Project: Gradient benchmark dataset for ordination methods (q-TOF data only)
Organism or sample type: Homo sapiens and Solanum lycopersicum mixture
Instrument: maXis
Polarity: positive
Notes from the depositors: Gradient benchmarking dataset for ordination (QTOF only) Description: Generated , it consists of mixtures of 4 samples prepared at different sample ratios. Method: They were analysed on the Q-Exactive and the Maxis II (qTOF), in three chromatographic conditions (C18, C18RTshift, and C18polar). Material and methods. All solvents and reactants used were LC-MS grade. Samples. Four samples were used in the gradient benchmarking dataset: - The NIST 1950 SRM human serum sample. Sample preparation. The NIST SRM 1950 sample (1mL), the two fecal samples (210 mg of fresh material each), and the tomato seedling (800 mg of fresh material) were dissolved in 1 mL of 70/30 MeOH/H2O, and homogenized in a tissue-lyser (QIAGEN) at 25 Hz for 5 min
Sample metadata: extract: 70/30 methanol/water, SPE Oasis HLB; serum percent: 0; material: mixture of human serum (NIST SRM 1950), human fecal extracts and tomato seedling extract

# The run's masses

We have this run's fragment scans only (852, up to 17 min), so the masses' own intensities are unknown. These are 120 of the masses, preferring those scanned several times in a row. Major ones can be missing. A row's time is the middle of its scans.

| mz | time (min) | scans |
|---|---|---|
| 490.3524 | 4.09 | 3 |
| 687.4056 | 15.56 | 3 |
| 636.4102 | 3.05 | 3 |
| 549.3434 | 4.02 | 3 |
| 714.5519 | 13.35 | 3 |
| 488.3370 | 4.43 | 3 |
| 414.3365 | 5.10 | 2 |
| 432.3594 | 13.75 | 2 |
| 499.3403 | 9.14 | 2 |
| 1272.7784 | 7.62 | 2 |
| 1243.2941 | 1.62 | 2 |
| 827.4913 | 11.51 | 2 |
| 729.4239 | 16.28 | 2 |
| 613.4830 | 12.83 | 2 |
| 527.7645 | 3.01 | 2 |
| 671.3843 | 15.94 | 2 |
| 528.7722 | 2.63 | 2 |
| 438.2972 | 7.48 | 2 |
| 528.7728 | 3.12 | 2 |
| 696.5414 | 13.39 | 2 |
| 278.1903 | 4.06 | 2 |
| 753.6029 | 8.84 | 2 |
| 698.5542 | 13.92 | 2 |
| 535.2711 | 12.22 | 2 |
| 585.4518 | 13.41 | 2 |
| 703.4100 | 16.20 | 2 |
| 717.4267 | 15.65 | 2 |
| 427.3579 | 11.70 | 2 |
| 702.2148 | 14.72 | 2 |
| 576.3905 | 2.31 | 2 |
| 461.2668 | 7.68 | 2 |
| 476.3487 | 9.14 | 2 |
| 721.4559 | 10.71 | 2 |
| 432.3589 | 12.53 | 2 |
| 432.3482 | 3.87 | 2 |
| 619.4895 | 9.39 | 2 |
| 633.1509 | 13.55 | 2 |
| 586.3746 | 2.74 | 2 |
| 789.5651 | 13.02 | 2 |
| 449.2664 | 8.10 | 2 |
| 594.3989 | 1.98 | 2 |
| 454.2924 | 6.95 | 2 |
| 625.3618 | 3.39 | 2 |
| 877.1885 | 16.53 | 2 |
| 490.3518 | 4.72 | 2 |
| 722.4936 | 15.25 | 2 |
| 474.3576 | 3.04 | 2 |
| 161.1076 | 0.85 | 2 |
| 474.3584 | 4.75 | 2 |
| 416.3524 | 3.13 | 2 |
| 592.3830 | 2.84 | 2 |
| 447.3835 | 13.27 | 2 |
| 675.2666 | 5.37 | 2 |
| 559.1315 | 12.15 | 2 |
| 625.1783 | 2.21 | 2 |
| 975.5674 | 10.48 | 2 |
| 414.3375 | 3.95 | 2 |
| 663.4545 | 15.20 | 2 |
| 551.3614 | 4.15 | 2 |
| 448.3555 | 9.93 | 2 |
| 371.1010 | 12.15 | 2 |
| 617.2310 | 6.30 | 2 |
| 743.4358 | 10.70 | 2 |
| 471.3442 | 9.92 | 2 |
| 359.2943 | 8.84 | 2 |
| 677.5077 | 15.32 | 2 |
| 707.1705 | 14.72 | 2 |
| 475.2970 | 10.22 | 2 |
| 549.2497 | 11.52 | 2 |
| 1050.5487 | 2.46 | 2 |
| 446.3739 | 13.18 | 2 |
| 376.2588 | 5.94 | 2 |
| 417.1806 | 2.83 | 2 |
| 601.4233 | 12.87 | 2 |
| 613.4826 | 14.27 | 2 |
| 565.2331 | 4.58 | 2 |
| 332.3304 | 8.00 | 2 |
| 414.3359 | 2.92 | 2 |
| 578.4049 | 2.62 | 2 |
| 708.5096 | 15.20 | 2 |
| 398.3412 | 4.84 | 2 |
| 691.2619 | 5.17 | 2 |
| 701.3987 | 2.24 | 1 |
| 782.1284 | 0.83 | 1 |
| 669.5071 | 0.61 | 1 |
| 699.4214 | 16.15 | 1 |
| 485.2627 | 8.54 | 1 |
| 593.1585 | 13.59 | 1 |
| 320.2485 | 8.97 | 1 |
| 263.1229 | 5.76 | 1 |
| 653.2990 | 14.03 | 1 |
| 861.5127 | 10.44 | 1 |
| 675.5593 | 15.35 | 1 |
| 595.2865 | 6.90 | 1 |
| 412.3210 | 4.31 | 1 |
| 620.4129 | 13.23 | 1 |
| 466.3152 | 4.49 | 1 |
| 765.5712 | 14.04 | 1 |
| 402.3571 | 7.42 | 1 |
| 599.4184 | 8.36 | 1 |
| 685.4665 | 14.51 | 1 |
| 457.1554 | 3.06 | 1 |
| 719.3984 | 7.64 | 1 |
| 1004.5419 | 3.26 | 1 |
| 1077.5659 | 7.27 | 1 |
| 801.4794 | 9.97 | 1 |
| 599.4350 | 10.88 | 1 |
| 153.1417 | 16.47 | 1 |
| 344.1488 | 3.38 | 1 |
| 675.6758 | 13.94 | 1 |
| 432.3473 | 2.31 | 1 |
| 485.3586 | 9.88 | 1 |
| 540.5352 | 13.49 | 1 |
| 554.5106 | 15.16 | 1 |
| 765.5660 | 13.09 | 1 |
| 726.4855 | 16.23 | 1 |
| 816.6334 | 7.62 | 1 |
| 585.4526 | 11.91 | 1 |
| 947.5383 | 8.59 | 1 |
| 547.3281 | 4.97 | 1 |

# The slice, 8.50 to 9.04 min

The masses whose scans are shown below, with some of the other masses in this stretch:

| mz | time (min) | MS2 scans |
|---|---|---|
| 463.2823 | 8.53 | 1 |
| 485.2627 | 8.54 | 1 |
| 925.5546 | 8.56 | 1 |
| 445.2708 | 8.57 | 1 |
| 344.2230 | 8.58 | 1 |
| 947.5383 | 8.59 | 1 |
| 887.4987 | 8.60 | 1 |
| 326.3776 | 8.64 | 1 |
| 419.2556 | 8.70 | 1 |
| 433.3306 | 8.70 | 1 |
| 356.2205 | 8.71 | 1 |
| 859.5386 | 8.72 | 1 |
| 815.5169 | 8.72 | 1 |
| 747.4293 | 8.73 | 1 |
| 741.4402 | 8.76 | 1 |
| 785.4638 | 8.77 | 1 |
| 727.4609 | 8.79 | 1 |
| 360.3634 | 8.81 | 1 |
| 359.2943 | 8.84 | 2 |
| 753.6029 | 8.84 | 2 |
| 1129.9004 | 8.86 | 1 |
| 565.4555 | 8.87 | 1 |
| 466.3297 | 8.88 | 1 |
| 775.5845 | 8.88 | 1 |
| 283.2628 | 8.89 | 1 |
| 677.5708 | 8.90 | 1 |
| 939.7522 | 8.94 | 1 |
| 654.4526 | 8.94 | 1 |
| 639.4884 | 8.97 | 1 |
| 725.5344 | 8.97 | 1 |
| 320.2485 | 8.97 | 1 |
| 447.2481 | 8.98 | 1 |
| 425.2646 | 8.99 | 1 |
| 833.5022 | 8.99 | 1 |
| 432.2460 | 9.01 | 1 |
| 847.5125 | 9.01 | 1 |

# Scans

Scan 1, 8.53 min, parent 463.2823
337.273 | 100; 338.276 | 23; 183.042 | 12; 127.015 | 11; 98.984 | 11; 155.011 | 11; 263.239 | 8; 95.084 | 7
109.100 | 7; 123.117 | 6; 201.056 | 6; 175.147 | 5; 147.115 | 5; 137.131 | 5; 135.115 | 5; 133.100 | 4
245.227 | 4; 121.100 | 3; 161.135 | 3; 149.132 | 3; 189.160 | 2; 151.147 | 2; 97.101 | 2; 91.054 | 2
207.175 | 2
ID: Tentatively CCCCCC=CCC=CCCCCCCCC(=O)OCC(O)COP(=O)(O)OCC or a related isomer (C23H43O7P, [M+H]+). Confidence 0.52.
Candidates for C23H43O7P [M+H]+, with the chance of each: CCCCCC=CCC=CCCCCCCCC(=O)OCC(O)COP(=O)(O)OCC, p=0.26; CCCCCC=CCC=CCCCCCCCC(=O)OC(CO)COP(=O)(O)OCC (in silico), p=0.05; other, p=0.69
Fragment ions: 337.273 C21H37O3+ (loss of C2H7O4P); 183.042 C5H12O5P+; 175.147 C13H19+; 127.015 C2H8O4P+; 123.117 C9H15+; 109.100 C8H13+; 98.984 H4O4P+; 95.084 C7H11+

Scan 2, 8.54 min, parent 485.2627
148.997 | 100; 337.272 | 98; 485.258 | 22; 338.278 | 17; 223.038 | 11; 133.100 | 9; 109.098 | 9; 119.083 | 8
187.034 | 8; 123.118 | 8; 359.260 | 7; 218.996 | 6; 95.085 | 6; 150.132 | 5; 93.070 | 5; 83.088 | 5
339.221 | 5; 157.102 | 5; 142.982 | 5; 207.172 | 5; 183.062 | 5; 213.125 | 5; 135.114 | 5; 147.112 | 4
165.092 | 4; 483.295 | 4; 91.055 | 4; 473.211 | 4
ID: Elutes with scan 1, and together they fit one molecule, C23H43O7P, as [M+H]+ there and [M+Na]+ here. Tentatively CCCCCC=CCC=CCCCCCCCC(=O)OCC(O)COP(=O)(O)OCC or a related isomer (C23H43O7P, [M+Na]+). Confidence 0.51.
Candidates for C23H43O7P [M+Na]+, with the chance of each: CCCCCC=CCC=CCCCCCCCC(=O)OCC(O)COP(=O)(O)OCC, p=0.28; CCCCCC=CCC=CCCCCCCCC(=O)OCC(O)COP(=O)(OC)OC (in silico), p=0.07; CCCCCC=CCC=CCCCCCCCC(=O)OC(CO)COP(=O)(OC)OC (in silico), p=0.03; other, p=0.62
Fragment ions: 485.258 precursor; 207.172 C12H24NaO+; 183.062 C7H12NaO4+; 148.997 C2H7NaO4P+; 133.100 C10H13+; 95.085 C7H11+; 93.070 C7H9+

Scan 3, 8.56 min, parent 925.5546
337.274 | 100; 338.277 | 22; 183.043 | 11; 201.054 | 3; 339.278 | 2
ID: Elutes with scan 1, and the two masses fit one molecule, C23H43O7P, as [M+H]+ there and [2M+H]+ here. The ion is then C46H87O14P2+.
Fragment ions: 337.274 C21H37O3+; 183.043 C12H7O2+

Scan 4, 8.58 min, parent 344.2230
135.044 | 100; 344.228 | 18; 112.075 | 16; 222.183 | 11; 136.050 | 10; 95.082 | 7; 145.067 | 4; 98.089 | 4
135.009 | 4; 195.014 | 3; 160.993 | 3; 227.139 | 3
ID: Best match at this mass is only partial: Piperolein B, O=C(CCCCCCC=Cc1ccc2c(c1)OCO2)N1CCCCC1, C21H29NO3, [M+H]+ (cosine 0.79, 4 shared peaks). No confident formula. Fragments with one fitting formula: 112.075 C6H10NO+.

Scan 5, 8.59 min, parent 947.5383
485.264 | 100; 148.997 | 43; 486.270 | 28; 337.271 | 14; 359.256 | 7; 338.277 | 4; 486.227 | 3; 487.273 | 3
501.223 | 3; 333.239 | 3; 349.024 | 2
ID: Elutes with scan 1, and the two masses fit one molecule, C23H43O7P, as [M+H]+ there and [2M+Na]+ here. So this ion is probably C46H86NaO14P2+.
Fragment ions: 337.271 C19H38NaO3+; 148.997 C2H7NaO4P+

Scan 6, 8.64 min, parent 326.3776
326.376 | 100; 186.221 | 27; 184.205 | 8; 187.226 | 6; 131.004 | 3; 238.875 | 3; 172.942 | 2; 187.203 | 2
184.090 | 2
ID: Tentatively Didecyl-dimethylammonium, CCCCCCCCCC[N+](C)(C)CCCCCCCCCC or a related isomer (C22H48N, [M]+). Confidence 0.62.
Fragment ions: 326.376 precursor; 186.221 C12H28N+ (loss of C10H20); 184.205 C12H26N+ (loss of C10H22)

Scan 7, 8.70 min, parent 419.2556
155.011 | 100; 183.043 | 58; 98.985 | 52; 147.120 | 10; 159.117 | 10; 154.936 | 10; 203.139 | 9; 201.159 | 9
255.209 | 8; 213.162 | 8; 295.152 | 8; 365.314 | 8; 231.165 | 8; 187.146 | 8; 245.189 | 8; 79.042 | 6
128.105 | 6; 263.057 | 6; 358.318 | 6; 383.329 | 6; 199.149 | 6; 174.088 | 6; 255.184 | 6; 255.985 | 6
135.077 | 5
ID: Ion formula probably C21H40O6P+. Another ion of the same compound would help confirm this. Confidence 0.82.
Fragment ions: 255.209 C19H27+; 199.149 C15H19+; 159.117 C12H15+; 155.011 C3H8O5P+; 98.985 H4O4P+

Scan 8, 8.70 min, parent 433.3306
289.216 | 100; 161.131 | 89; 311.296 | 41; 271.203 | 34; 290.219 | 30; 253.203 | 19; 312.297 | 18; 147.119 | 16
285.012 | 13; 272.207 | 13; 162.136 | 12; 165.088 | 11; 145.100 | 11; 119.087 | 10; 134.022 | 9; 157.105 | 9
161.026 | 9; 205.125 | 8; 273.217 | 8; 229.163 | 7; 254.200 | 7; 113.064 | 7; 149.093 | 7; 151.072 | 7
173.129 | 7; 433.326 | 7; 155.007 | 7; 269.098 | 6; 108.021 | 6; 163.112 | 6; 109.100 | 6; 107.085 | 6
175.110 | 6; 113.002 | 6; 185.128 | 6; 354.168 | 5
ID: Ion formula probably C27H45O4+. The call may need more than this one scan.

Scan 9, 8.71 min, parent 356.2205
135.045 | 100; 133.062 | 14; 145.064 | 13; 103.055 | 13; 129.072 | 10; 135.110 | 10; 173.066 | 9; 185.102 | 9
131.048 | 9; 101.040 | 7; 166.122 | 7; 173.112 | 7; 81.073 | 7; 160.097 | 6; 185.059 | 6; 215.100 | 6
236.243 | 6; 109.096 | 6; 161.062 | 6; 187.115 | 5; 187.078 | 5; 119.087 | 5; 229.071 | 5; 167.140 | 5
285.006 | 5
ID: Ion formula C22H30NO3+; adduct and structure open. A better scan would help confirm this. Confidence 0.96.
Fragment ions: 185.059 C12H9O2+ (loss of C10H21NO); 166.122 C10H16NO+ (loss of C12H14O2); 160.097 C7H14NO3+ (loss of C15H16); 145.064 C10H9O+; 135.045 C8H7O2+; 131.048 C9H7O+; 103.055 C8H7+

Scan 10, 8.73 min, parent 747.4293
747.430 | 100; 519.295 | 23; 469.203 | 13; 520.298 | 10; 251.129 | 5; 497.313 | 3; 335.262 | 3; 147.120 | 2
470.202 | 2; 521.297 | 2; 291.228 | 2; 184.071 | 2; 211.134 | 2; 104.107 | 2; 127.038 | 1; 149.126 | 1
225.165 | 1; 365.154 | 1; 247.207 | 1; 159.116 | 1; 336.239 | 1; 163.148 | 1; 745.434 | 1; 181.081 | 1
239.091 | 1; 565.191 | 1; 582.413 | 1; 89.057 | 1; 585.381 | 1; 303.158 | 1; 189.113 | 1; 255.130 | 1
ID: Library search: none. No confident formula. Fragments with one fitting formula: 163.148 C12H19+, 159.116 C12H15+, 104.107 C5H14NO+.

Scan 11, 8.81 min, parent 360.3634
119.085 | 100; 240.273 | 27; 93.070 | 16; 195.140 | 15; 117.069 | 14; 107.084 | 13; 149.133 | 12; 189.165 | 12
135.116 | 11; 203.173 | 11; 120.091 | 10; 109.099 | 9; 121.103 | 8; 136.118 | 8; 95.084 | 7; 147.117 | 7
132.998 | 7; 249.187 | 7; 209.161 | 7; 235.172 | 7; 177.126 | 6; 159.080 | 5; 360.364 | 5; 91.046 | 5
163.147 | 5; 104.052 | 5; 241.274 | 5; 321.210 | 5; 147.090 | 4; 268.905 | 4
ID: Ion formula probably C25H46N+. Confidence 0.79.
Fragment ions: 360.364 precursor; 163.147 C12H19+ (loss of C13H27N); 149.133 C11H17+; 147.117 C11H15+; 135.116 C10H15+; 119.085 C9H11+; 93.070 C7H9+

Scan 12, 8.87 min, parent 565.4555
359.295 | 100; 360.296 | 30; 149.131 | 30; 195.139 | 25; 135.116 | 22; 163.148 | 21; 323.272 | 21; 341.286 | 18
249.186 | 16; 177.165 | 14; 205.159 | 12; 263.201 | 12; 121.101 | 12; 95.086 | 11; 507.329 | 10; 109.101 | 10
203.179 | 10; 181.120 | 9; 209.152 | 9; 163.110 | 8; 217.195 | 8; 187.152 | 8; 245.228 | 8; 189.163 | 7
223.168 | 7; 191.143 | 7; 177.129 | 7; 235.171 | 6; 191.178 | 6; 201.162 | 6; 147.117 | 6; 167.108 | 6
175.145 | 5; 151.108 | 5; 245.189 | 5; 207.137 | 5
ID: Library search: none. No confident formula. Fragments with one fitting formula: 163.148 C12H19+, 149.131 C11H17+, 147.117 C11H15+, 135.116 C10H15+, 121.101 C9H13+, 109.101 C8H13+.

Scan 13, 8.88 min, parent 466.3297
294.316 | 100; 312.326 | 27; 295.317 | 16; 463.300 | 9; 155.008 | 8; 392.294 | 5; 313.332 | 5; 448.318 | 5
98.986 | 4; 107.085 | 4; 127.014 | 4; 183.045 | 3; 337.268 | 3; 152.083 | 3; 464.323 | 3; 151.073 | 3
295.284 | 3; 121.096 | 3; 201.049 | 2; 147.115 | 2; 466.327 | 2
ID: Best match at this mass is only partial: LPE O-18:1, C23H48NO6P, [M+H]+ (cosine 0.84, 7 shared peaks). No confident formula.

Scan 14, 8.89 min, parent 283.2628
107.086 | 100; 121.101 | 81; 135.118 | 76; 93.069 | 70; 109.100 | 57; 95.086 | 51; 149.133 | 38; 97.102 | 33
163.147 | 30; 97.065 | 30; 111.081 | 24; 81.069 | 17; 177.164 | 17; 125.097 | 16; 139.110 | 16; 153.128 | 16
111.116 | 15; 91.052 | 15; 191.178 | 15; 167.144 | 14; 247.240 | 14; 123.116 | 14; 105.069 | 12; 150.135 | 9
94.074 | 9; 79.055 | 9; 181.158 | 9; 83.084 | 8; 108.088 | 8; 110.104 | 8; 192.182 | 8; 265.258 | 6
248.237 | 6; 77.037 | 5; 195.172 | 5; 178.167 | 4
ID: Likely formula C18H34O2 ([M+H]+, ion C18H35O2+). Confidence 0.87. Class: Fatty Acyls.
Fragment ions: 181.158 C12H21O+ (loss of C6H14O); 153.128 C10H17O+ (loss of C8H18O); 149.133 C11H17+; 125.097 C8H13O+ (loss of C10H22O); 123.116 C9H15+ (loss of C9H20O2); 121.101 C9H13+; 111.116 C8H15+ (loss of C10H20O2); 111.081 C7H11O+ (loss of C11H24O); 109.100 C8H13+ (loss of C10H22O2); 107.086 C8H11+; 105.069 C8H9+; 97.065 C6H9O+ (loss of C12H26O); 95.086 C7H11+ (loss of C11H24O2); 93.069 C7H9+; 81.069 C6H9+

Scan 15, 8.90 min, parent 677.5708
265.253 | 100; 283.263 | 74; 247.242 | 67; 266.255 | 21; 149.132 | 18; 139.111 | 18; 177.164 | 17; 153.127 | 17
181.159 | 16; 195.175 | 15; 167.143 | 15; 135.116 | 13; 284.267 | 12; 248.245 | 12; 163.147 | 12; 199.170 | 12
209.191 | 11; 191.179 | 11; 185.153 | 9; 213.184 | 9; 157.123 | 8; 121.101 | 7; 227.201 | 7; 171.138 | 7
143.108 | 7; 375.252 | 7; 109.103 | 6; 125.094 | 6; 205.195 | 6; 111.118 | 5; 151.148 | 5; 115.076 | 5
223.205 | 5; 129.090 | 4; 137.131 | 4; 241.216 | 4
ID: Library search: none. Candidate ion formulas, none certain: C42H77O6+, score 0.82. The first would be C42H76O6 as [M+H]+. Assuming C42H77O6+: assigned product ions: 283.263 C18H35O2+, 265.253 C18H33O+, 247.242 C18H31+, 223.205 C15H27O+, 213.184 C13H25O2+, 205.195 C15H25+, 195.175 C13H23O+, 191.179 C14H23+, 185.153 C11H21O2+, 181.159 C12H21O+, 177.164 C13H21+, 171.138 C10H19O2+, 167.143 C11H19O+, 163.147 C12H19+, 153.127 C10H17O+, 151.148 C11H19+, 149.132 C11H17+, 139.111 C9H15O+, 135.116 C10H15+, 129.090 C7H13O2+, 121.101 C9H13+, 115.076 C6H11O2+.

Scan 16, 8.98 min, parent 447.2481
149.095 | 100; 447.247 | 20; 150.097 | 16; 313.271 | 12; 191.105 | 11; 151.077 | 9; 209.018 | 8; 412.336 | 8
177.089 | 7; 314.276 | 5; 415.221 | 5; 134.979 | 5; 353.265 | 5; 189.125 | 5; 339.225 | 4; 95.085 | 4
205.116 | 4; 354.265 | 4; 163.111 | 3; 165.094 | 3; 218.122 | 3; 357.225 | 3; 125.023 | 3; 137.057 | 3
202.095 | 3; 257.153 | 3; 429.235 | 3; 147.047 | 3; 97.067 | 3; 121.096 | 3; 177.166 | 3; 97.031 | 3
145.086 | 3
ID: Tentatively CCCCCCCCCCCCCCCC(=O)OCC(O)COP(=O)(O)OC or a related isomer (C20H41O7P, [M+Na]+). Another ion of the same compound would help confirm this. Confidence 0.69.
Fragment ions: 447.247 precursor; 415.221 C19H37NaO6P+ (loss of CH4O); 353.265 C19H38NaO4+ (loss of CH3O3P); 209.018 C4H11NaO6P+; 149.095 C10H13O+

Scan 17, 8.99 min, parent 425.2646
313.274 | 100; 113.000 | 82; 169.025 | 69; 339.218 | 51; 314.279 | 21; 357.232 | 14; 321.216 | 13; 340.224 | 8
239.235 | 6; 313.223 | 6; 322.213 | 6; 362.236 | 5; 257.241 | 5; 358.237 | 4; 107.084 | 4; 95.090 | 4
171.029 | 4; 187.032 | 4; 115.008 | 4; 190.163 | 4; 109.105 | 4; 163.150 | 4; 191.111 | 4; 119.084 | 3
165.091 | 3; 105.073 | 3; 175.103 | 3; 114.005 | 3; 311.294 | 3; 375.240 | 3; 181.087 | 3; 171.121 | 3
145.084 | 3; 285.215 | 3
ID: Elutes with scan 16, and the two masses fit one molecule, C20H41O7P, as [M+Na]+ there and [M+H]+ here. Tentatively CCCCCCCCCCCCCCCC(=O)OCC(O)COP(=O)(O)OC or a related isomer (C20H41O7P, [M+H]+). Confidence 0.55.
Fragment ions: 313.274 C19H37O3+ (loss of CH5O4P); 169.025 C4H10O5P+; 113.000 CH6O4P+

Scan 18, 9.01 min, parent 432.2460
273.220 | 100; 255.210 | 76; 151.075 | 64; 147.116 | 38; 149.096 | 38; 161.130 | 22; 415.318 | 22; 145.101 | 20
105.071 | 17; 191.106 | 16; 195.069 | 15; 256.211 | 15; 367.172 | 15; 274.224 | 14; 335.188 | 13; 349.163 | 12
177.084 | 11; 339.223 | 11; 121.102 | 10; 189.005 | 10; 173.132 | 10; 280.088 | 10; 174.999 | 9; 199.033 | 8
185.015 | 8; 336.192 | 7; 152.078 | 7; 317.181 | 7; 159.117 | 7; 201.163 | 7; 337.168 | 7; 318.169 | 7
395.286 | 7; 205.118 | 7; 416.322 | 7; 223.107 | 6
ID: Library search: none. No confident formula. Fragments with one fitting formula: 173.132 C13H17+, 159.117 C12H15+, 149.096 C10H13O+, 147.116 C11H15+, 145.101 C11H13+, 121.102 C9H13+.

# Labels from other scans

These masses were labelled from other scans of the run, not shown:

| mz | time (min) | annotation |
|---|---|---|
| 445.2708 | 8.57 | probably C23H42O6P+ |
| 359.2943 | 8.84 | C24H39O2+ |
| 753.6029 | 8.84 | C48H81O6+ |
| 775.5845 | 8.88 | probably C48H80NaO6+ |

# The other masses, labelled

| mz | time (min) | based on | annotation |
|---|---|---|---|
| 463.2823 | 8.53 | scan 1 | tentatively CCCCCC=CCC=CCCCCCCCC(=O)OCC(O)COP(=O)(O)OCC or an isomer, C23H43O7P [M+H]+ |
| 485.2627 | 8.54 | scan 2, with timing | probably [M+Na]+ of the molecule that gives 463.2823 (tentatively CCCCCC=CCC=CCCCCCCCC(=O)OCC(O)COP(=O)(O)OCC or an isomer) |
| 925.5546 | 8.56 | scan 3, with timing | probably [2M+H]+ of the molecule that gives 463.2823 (tentatively CCCCCC=CCC=CCCCCCCCC(=O)OCC(O)COP(=O)(O)OCC or an isomer) |
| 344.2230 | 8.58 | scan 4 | no label |
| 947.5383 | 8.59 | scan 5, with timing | probably [2M+Na]+ of the molecule that gives 463.2823 (tentatively CCCCCC=CCC=CCCCCCCCC(=O)OCC(O)COP(=O)(O)OCC or an isomer) |
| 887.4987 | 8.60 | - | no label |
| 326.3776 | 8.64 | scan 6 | tentatively Didecyl-dimethylammonium or an isomer, C22H48N [M]+, usually a lab contaminant |
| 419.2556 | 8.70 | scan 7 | tentatively C21H40O6P+ |
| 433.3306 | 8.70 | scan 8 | tentatively C27H45O4+ |
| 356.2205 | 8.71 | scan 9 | probably C22H30NO3+ |
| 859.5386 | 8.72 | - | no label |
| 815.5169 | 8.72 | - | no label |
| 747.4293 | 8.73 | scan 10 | no label |
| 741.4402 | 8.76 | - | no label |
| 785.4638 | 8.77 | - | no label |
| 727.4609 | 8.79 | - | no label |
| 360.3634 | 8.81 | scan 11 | tentatively C25H46N+ |
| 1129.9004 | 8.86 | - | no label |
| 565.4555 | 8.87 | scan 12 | no label |
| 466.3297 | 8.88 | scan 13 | no label |
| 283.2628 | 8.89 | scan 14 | probably C18H34O2 [M+H]+ |
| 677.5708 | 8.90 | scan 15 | no label |
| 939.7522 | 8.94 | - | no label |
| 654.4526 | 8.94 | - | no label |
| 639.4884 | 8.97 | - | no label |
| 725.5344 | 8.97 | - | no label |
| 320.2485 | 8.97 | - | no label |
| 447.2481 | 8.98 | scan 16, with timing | probably [M+Na]+ of the molecule that gives 425.2646 (tentatively CCCCCCCCCCCCCCCC(=O)OCC(O)COP(=O)(O)OC or an isomer) |
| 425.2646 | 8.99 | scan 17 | tentatively CCCCCCCCCCCCCCCC(=O)OCC(O)COP(=O)(O)OC or an isomer, C20H41O7P [M+H]+ |
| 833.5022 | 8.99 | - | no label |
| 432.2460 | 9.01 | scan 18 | no label |
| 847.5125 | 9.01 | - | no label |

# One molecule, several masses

- At 8.53 min, 4 masses probably come from one molecule, tentatively CCCCCC=CCC=CCCCCCCCC(=O)OCC(O)COP(=O)(O)OCC or an isomer (C23H43O7P): 463.2823 [M+H]+, 485.2627 [M+Na]+, 925.5546 [2M+H]+ and 947.5383 [2M+Na]+.
- At 8.99 min, 2 masses probably come from one molecule, tentatively CCCCCCCCCCCCCCCC(=O)OCC(O)COP(=O)(O)OC or an isomer (C20H41O7P): 425.2646 [M+H]+ and 447.2481 [M+Na]+.